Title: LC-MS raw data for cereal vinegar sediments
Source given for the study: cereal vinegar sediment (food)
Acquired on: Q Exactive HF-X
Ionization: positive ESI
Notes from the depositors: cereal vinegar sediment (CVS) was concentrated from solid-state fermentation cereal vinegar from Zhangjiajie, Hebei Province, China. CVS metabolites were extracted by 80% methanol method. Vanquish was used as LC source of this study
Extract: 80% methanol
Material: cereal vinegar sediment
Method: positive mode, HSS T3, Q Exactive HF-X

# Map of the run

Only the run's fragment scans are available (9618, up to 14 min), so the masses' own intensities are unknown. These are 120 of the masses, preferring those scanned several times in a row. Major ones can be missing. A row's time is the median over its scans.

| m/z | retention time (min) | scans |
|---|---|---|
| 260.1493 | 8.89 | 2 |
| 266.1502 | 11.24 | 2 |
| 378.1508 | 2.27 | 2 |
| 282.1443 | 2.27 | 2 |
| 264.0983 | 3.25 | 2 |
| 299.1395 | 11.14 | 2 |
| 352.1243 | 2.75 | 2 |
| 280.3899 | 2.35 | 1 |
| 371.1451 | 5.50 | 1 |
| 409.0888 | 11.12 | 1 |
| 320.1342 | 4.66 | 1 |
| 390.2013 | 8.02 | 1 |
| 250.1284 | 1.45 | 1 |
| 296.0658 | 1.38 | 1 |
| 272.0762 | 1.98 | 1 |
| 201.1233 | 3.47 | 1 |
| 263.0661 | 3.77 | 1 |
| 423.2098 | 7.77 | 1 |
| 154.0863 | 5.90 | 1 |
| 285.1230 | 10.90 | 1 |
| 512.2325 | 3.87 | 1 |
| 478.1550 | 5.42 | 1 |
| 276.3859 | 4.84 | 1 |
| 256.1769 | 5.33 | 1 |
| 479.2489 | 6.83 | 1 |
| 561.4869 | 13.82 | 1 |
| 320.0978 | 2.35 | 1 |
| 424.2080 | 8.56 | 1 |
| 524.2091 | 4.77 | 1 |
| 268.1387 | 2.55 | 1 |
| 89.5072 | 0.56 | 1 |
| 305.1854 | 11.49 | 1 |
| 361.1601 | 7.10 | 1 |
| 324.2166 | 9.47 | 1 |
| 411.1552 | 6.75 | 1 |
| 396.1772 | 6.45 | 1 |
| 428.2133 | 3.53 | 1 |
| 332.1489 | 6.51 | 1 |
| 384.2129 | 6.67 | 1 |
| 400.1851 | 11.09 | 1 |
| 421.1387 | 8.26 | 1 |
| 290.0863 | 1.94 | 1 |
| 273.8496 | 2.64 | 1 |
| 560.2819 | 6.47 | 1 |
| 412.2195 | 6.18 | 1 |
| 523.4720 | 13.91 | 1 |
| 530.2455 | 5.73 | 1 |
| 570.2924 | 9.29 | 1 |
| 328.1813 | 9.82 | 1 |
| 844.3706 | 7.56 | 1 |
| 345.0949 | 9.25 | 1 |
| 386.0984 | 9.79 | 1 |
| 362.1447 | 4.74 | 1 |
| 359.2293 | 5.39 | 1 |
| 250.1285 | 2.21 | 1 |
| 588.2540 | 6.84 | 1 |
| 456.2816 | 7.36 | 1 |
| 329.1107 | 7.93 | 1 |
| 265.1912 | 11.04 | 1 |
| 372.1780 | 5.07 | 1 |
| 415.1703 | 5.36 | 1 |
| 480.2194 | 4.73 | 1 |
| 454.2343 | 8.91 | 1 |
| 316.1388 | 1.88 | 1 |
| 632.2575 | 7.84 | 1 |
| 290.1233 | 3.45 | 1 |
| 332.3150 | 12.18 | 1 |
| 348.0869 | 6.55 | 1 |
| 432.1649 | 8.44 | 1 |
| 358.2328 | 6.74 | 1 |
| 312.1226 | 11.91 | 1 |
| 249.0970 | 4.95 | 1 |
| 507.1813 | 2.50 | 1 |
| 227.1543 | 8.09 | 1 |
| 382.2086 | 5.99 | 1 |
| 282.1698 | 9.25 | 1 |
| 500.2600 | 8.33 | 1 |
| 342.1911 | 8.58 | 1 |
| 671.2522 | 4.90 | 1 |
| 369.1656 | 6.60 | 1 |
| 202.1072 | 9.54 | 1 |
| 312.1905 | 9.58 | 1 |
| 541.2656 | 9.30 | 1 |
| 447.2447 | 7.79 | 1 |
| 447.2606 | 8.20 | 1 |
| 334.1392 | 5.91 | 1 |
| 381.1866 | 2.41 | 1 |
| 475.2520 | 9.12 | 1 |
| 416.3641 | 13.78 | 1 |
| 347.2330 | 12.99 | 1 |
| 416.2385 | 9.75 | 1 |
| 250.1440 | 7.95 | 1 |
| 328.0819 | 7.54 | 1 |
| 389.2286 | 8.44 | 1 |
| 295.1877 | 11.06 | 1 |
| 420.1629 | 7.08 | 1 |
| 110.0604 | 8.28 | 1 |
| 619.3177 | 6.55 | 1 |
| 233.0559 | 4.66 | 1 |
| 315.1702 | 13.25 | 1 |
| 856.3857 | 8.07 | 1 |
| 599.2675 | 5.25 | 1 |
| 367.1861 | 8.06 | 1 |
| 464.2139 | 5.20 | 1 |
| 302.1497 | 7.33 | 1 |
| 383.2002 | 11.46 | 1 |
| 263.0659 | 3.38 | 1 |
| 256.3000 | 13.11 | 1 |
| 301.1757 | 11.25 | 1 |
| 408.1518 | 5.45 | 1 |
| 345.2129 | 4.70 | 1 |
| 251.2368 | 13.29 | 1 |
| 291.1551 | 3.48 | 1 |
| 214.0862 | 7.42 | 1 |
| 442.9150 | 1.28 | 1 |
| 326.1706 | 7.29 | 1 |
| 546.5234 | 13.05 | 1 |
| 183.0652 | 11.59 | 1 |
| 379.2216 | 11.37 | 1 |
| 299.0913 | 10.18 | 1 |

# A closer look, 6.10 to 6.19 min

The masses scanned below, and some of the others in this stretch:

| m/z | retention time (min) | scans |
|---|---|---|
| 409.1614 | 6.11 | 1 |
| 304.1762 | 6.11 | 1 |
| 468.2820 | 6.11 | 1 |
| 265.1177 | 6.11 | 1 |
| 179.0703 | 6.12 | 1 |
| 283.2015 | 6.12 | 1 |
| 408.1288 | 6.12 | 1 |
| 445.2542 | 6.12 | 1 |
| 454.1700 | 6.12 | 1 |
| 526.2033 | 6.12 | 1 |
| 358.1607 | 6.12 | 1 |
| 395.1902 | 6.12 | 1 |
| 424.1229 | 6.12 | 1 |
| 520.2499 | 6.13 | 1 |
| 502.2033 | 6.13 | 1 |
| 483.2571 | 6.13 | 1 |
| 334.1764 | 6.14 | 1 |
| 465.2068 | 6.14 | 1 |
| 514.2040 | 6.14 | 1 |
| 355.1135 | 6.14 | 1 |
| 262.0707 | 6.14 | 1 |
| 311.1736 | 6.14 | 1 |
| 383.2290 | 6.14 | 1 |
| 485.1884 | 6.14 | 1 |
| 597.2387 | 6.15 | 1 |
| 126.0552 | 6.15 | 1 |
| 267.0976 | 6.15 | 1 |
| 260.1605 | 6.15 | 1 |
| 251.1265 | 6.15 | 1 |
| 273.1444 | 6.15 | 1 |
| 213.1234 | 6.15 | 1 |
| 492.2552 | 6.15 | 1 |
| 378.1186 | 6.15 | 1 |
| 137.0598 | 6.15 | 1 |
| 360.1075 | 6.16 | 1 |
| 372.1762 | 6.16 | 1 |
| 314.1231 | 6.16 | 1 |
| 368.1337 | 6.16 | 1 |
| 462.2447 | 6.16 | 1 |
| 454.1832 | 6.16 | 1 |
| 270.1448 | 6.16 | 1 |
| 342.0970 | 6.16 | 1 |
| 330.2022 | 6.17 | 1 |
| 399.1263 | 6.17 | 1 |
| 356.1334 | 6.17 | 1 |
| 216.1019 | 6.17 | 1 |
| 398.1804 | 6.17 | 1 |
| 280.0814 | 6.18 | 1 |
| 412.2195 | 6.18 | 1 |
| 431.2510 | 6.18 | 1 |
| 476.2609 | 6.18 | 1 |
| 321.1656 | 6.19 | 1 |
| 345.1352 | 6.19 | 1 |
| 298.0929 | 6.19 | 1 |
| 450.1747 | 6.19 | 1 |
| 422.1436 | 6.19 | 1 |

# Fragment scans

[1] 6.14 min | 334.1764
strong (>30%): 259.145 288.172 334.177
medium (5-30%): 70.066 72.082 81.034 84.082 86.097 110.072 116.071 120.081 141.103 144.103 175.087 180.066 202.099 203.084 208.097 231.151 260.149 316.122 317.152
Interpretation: C17H24N3O4+; most likely C17H23N3O4 as [M+H]+. No structure assigned.
Peak formulas, by exact mass:
  70.066 C4H8N+
  72.082 C4H10N+
  81.034 C5H5O+
  84.082 C5H10N+
  86.097 C5H12N+
  110.072 C5H8N3+
  116.071 C5H10NO2+
  120.081 C8H10N+
  141.103 C7H13N2O+
  144.103 C7H14NO2+
  175.087 C10H11N2O+
  180.066 C9H10NO3+
  202.099 C11H12N3O+
  208.097 C11H14NO3+
  259.145 C15H19N2O2+ (loss of C2H5NO2)
  288.172 C16H22N3O2+ (loss of CH2O2)
  317.152 C17H21N2O4+ (loss of NH3)
  334.177 C17H24N3O4+ (precursor)

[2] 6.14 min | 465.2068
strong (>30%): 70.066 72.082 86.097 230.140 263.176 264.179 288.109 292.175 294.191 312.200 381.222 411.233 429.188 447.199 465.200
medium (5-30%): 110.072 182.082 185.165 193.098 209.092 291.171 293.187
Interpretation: Precursor loses H2O to 447.199, 2 H2O to 429.188. Low-mass fragments fit 110.072 C5H8N3+, 86.097 C5H12N+, 72.082 C4H10N+, 70.066 C4H8N+.

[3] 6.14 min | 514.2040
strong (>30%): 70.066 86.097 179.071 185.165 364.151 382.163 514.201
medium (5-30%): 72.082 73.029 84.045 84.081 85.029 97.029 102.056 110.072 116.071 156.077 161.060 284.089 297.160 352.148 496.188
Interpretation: Formula candidates: C22H32N3O11+, score 0.10. Precursor loses C5H8O4 to 382.163. Low-mass fragments fit 156.077 C6H10N3O2+, 116.071 C5H10NO2+, 110.072 C5H8N3+, 102.056 C4H8NO2+, 97.029 C5H5O2+, 86.097 C5H12N+, 85.029 C4H5O2+, 84.081 C5H10N+, 84.045 C4H6NO+, 73.029 C3H5O2+, 72.082 C4H10N+, 70.066 C4H8N+.

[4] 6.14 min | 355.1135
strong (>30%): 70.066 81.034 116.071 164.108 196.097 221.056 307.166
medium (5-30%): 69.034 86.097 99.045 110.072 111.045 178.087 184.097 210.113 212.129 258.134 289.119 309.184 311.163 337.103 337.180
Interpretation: Formula candidates: C15H19N2O8+, score 0.86. If right, neutral C15H18N2O8, [M+H]+. If C15H19N2O8+: peaks explained: 337.103 C15H17N2O7+, 221.056 C10H9N2O4+, 210.113 C11H16NO3+, 196.097 C10H14NO3+, 184.097 C9H14NO3+, 178.087 C10H12NO2+, 164.108 C10H14NO+, 116.071 C5H10NO2+, 111.045 C6H7O2+, 99.045 C5H7O2+, 86.097 C5H12N+, 81.034 C5H5O+, 70.066 C4H8N+, 69.034 C4H5O+.

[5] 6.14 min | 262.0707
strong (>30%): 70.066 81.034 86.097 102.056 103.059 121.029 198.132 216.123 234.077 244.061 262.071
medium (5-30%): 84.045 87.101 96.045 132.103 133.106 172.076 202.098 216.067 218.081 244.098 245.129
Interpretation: Ion formula C13H12NO5+; adduct and structure open.
Peak formulas, by exact mass:
  81.034 C5H5O+
  84.045 C4H6NO+
  96.045 C5H6NO+
  121.029 C7H5O2+
  172.076 C11H10NO+ (loss of C2H2O4)
  216.067 C12H10NO3+ (loss of CH2O2)
  218.081 C12H12NO3+ (loss of CO2)
  234.077 C12H12NO4+ (loss of CO)
  244.061 C13H10NO4+ (loss of H2O)
  262.071 C13H12NO5+ (precursor)

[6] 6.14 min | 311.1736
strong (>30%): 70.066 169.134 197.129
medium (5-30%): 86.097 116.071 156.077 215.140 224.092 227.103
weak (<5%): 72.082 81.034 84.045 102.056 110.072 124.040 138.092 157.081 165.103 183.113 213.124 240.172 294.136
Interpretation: Low-mass fragments fit 156.077 C6H10N3O2+, 116.071 C5H10NO2+, 86.097 C5H12N+, 70.066 C4H8N+.

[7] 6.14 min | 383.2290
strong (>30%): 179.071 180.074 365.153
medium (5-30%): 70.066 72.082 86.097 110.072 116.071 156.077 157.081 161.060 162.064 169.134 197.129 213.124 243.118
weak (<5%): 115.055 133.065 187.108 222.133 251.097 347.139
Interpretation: C18H31N4O5+; most likely C18H30N4O5 as [M+H]+. No structure assigned.
Peak formulas, by exact mass:
  70.066 C4H8N+
  72.082 C4H10N+
  86.097 C5H12N+
  110.072 C5H8N3+
  116.071 C5H10NO2+
  156.077 C6H10N3O2+
  161.060 C10H9O2+
  169.134 C9H17N2O+
  179.071 C10H11O3+
  197.129 C10H17N2O2+
  213.124 C10H17N2O3+

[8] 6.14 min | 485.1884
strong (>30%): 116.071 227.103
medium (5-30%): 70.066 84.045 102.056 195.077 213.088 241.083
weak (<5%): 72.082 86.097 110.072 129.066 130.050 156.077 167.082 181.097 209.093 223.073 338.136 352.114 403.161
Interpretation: Best ion formula, uncertain: C20H29N4O10+.
Peak formulas, by exact mass:
  70.066 C4H8N+
  84.045 C4H6NO+
  102.056 C4H8NO2+
  116.071 C5H10NO2+
  195.077 C9H11N2O3+
  213.088 C9H13N2O4+
  227.103 C10H15N2O4+
  241.083 C10H13N2O5+

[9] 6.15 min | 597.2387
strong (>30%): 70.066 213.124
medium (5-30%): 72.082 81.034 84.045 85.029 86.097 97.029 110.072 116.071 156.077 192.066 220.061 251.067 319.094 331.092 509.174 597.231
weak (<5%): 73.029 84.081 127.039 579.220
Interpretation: Low-mass fragments fit 156.077 C6H10N3O2+, 116.071 C5H10NO2+, 110.072 C5H8N3+, 97.029 C5H5O2+, 86.097 C5H12N+, 85.029 C4H5O2+, 84.045 C4H6NO+, 81.034 C5H5O+, 72.082 C4H10N+, 70.066 C4H8N+.

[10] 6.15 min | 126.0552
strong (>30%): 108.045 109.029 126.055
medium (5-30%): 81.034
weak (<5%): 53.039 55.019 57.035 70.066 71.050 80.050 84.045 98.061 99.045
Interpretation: Ion formula C6H8NO2+; adduct and structure open.
Peak formulas, by exact mass:
  53.039 C4H5+ (loss of C2H3NO2)
  80.050 C5H6N+ (loss of CH2O2)
  81.034 C5H5O+ (loss of CH3NO)
  108.045 C6H6NO+ (loss of H2O)
  109.029 C6H5O2+ (loss of NH3)
  126.055 C6H8NO2+ (precursor)

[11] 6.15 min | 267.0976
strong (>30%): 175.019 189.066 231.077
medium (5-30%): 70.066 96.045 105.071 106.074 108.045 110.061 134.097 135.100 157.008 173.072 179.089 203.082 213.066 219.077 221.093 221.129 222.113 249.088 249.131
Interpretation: C12H15N2O5+; most likely C12H14N2O5 as [M+H]+. No structure assigned.
Peak formulas, by exact mass:
  70.066 C4H8N+
  96.045 C5H6NO+
  105.071 C8H9+
  108.045 C6H6NO+
  110.061 C6H8NO+
  134.097 C9H12N+
  173.072 C10H9N2O+ (loss of C2H6O4)
  189.066 C10H9N2O2+ (loss of C2H6O3)
  203.082 C11H11N2O2+ (loss of CH2O2 + H2O)
  213.066 C12H9N2O2+ (loss of 3 H2O)
  219.077 C11H11N2O3+ (loss of CH4O2)
  221.093 C11H13N2O3+ (loss of CH2O2)
  231.077 C12H11N2O3+ (loss of 2 H2O)
  249.088 C12H13N2O4+ (loss of H2O)

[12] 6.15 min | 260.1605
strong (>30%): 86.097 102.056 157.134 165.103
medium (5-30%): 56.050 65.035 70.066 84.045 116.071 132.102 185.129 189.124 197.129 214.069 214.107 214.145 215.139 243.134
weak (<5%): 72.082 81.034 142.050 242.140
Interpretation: C11H22N3O4+; most likely C11H21N3O4 as [M+H]+. No structure assigned.
Peak formulas, by exact mass:
  56.050 C3H6N+
  70.066 C4H8N+
  81.034 C5H5O+
  84.045 C4H6NO+
  86.097 C5H12N+
  102.056 C4H8NO2+
  116.071 C5H10NO2+
  132.102 C6H14NO2+
  157.134 C8H17N2O+
  165.103 C9H13N2O+
  185.129 C9H17N2O2+ (loss of C2H5NO2)
  189.124 C8H17N2O3+ (loss of C3H5NO)
  197.129 C10H17N2O2+ (loss of CH5NO2)
  214.107 C10H16NO4+ (loss of CH6N2)
  215.139 C10H19N2O3+ (loss of CH3NO)
  243.134 C11H19N2O4+ (loss of NH3)

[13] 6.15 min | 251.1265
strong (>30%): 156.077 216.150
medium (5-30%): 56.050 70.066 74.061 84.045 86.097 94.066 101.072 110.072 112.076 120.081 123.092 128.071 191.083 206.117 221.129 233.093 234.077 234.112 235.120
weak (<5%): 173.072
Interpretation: Low-mass fragments fit 156.077 C6H10N3O2+, 128.071 C6H10NO2+, 123.092 C7H11N2+, 120.081 C8H10N+, 112.076 C6H10NO+, 110.072 C5H8N3+, 101.072 C4H9N2O+, 94.066 C6H8N+, 86.097 C5H12N+, 84.045 C4H6NO+, 74.061 C3H8NO+, 70.066 C4H8N+.

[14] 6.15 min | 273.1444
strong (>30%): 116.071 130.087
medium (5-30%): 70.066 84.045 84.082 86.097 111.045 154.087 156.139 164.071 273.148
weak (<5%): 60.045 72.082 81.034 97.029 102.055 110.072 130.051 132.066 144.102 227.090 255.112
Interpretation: C12H21N2O5+; most likely C12H20N2O5 as [M+H]+. No structure assigned.
Peak formulas, by exact mass:
  70.066 C4H8N+
  72.082 C4H10N+
  84.045 C4H6NO+
  84.082 C5H10N+
  86.097 C5H12N+
  111.045 C6H7O2+
  116.071 C5H10NO2+
  130.051 C5H8NO3+
  130.087 C6H12NO2+
  144.102 C7H14NO2+
  154.087 C8H12NO2+
  156.139 C9H18NO+
  164.071 C9H10NO2+
  273.148 C12H21N2O5+ (precursor)

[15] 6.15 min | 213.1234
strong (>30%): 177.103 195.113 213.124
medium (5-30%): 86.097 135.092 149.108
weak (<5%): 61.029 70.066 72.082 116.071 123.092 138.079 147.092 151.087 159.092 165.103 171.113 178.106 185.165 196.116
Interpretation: Ion formula C10H17N2O3+; adduct and structure open.
Peak formulas, by exact mass:
  70.066 C4H8N+
  72.082 C4H10N+
  86.097 C5H12N+
  123.092 C7H11N2+ (loss of C3H6O3)
  135.092 C8H11N2+ (loss of C2H6O3)
  149.108 C9H13N2+ (loss of CH2O2 + H2O)
  151.087 C8H11N2O+ (loss of C2H6O2)
  165.103 C9H13N2O+ (loss of CH4O2)
  177.103 C10H13N2O+ (loss of 2 H2O)
  195.113 C10H15N2O2+ (loss of H2O)
  213.124 C10H17N2O3+ (precursor)

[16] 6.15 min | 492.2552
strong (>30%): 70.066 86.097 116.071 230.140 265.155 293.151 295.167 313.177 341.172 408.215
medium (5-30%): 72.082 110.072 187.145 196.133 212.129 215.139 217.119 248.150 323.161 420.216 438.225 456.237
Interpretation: C21H38N3O10+; most likely C21H37N3O10 as [M+H]+. No structure assigned. A better scan would help confirm this.
Chance of each structure for C21H37N3O10 [M+H]+:
  CC(C)CC(NCC(=O)C(O)C(O)C(O)CO)C(=O)NC(C(=O)N1CCCC1C(=O)O)C(C)O (in silico) 7%
  CCC(C)C(NCC(=O)C(O)C(O)C(O)CO)C(=O)NC(C(=O)N1CCCC1C(=O)O)C(C)O (in silico) 3%
  something else 90%
Peak formulas, by exact mass:
  70.066 C4H8N+
  72.082 C4H10N+
  86.097 C5H12N+
  110.072 C5H8N3+
  116.071 C5H10NO2+
  187.145 C9H19N2O2+
  196.133 C11H18NO2+
  212.129 C11H18NO3+
  217.119 C9H17N2O4+
  230.140 C11H20NO4+
  248.150 C11H22NO5+
  265.155 C14H21N2O3+
  295.167 C15H23N2O4+
  313.177 C15H25N2O5+
  341.172 C16H25N2O6+
  408.215 C20H30N3O6+
  420.216 C21H30N3O6+
  438.225 C21H32N3O7+ (loss of 3 H2O)
  456.237 C21H34N3O8+ (loss of 2 H2O)

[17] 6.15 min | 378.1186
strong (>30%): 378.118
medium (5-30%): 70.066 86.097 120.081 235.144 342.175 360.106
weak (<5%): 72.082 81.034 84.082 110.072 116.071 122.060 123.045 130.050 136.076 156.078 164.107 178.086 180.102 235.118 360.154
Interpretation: Low-mass fragments fit 156.078 C6H10N3O2+, 136.076 C8H10NO+, 130.050 C5H8NO3+, 123.045 C7H7O2+, 120.081 C8H10N+, 116.071 C5H10NO2+, 110.072 C5H8N3+, 86.097 C5H12N+, 84.082 C5H10N+, 81.034 C5H5O+, 72.082 C4H10N+, 70.066 C4H8N+.

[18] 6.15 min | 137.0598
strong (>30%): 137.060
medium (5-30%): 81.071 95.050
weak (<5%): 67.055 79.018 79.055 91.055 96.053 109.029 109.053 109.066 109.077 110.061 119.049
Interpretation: Ion formula C8H9O2+; adduct and structure open.
Peak formulas, by exact mass:
  79.055 C6H7+ (loss of C2H2O2)
  81.071 C6H9+ (loss of C2O2)
  91.055 C7H7+ (loss of CH2O2)
  95.050 C6H7O+ (loss of C2H2O)
  109.029 C6H5O2+ (loss of C2H4)
  109.066 C7H9O+ (loss of CO)
  119.049 C8H7O+ (loss of H2O)
  137.060 C8H9O2+ (precursor)

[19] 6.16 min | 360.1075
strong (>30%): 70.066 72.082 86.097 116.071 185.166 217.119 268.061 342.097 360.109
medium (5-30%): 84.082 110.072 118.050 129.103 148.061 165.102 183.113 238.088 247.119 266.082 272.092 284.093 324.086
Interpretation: Best ion formula, uncertain: C18H18NO7+. Another ion of the same compound would help confirm this.

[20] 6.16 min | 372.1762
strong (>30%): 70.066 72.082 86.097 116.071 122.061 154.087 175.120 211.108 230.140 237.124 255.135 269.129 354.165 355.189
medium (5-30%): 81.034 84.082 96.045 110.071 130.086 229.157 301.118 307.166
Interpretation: Low-mass fragments fit 154.087 C8H12NO2+, 122.061 C7H8NO+, 116.071 C5H10NO2+, 110.071 C5H8N3+, 96.045 C5H6NO+, 86.097 C5H12N+, 84.082 C5H10N+, 81.034 C5H5O+, 72.082 C4H10N+, 70.066 C4H8N+.

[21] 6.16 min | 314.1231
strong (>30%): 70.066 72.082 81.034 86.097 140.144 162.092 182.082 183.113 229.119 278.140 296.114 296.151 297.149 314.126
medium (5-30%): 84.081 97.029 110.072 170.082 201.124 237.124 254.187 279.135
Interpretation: Best ion formula, uncertain: C14H20NO7+. A better scan would help confirm this.
Peak formulas, by exact mass:
  70.066 C4H8N+
  72.082 C4H10N+
  81.034 C5H5O+
  84.081 C5H10N+
  86.097 C5H12N+
  97.029 C5H5O2+
  162.092 C10H12NO+
  170.082 C8H12NO3+
  182.082 C9H12NO3+
  296.114 C14H18NO6+ (loss of H2O)
  314.126 C14H20NO7+ (precursor)

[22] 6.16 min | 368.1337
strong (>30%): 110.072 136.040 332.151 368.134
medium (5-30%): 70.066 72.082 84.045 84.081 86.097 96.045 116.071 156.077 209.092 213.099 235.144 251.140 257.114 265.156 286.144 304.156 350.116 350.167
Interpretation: Best ion formula, uncertain: C17H22NO8+. Another ion of the same compound would help confirm this.

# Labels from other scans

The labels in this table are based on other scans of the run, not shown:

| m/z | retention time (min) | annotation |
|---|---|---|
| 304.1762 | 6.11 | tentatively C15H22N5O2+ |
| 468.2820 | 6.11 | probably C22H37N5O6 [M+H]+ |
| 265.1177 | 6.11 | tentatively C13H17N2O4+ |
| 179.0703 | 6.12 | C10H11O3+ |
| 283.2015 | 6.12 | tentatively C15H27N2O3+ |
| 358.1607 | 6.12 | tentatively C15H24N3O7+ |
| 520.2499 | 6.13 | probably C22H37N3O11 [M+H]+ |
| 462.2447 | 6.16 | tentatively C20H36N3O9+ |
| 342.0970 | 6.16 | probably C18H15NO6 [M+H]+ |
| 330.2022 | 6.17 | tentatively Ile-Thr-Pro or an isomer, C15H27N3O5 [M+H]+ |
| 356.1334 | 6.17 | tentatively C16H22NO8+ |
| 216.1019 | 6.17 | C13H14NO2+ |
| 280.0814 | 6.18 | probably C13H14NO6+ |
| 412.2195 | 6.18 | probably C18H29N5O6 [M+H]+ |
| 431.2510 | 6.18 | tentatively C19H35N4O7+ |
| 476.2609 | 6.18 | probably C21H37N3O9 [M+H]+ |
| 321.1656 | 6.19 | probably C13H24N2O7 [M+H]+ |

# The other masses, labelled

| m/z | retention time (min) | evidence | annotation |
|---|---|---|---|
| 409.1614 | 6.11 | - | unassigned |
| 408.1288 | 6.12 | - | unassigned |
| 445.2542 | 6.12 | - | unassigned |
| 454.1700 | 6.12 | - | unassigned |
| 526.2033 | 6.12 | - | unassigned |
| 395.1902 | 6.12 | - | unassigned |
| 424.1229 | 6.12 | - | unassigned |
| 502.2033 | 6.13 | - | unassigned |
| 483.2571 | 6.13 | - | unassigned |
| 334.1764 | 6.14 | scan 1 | probably C17H23N3O4 [M+H]+ |
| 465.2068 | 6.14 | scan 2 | unassigned |
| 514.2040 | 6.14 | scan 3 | unassigned |
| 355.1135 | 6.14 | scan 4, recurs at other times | unassigned (perhaps background, or a peak's tail) |
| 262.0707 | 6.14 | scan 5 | C13H12NO5+ |
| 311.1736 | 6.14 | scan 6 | unassigned |
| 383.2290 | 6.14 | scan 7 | probably C18H30N4O5 [M+H]+ |
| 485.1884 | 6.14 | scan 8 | tentatively C20H29N4O10+ |
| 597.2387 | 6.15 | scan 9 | unassigned |
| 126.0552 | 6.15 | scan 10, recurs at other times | C6H8NO2+ (perhaps background, or a peak's tail) |
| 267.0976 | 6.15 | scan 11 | probably C12H14N2O5 [M+H]+ |
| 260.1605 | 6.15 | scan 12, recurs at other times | probably C11H21N3O4 [M+H]+ (perhaps background, or a peak's tail) |
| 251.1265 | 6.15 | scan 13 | unassigned |
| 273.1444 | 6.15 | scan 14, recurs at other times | probably C12H20N2O5 [M+H]+ (perhaps background, or a peak's tail) |
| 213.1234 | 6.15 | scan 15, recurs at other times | C10H17N2O3+ (perhaps background, or a peak's tail) |
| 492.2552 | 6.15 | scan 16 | probably C21H37N3O10 [M+H]+ |
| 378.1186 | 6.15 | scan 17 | unassigned |
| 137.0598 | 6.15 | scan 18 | C8H9O2+ |
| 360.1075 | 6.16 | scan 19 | tentatively C18H18NO7+ |
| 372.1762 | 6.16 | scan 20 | unassigned |
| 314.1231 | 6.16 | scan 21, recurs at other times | tentatively C14H20NO7+ (perhaps background, or a peak's tail) |
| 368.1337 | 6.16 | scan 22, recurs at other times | tentatively C17H22NO8+ (perhaps background, or a peak's tail) |
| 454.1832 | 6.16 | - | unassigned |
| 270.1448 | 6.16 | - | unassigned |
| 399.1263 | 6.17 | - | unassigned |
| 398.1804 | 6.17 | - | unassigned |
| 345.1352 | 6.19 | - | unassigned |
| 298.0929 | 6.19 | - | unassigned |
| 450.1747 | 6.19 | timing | probably [M+K]+ of the molecule that gives 412.2195 (C18H29N5O6) |
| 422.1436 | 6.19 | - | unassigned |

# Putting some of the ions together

- At 6.18 min, 2 masses probably come from one molecule, C18H29N5O6: 412.2195 [M+H]+ and 450.1747 [M+K]+.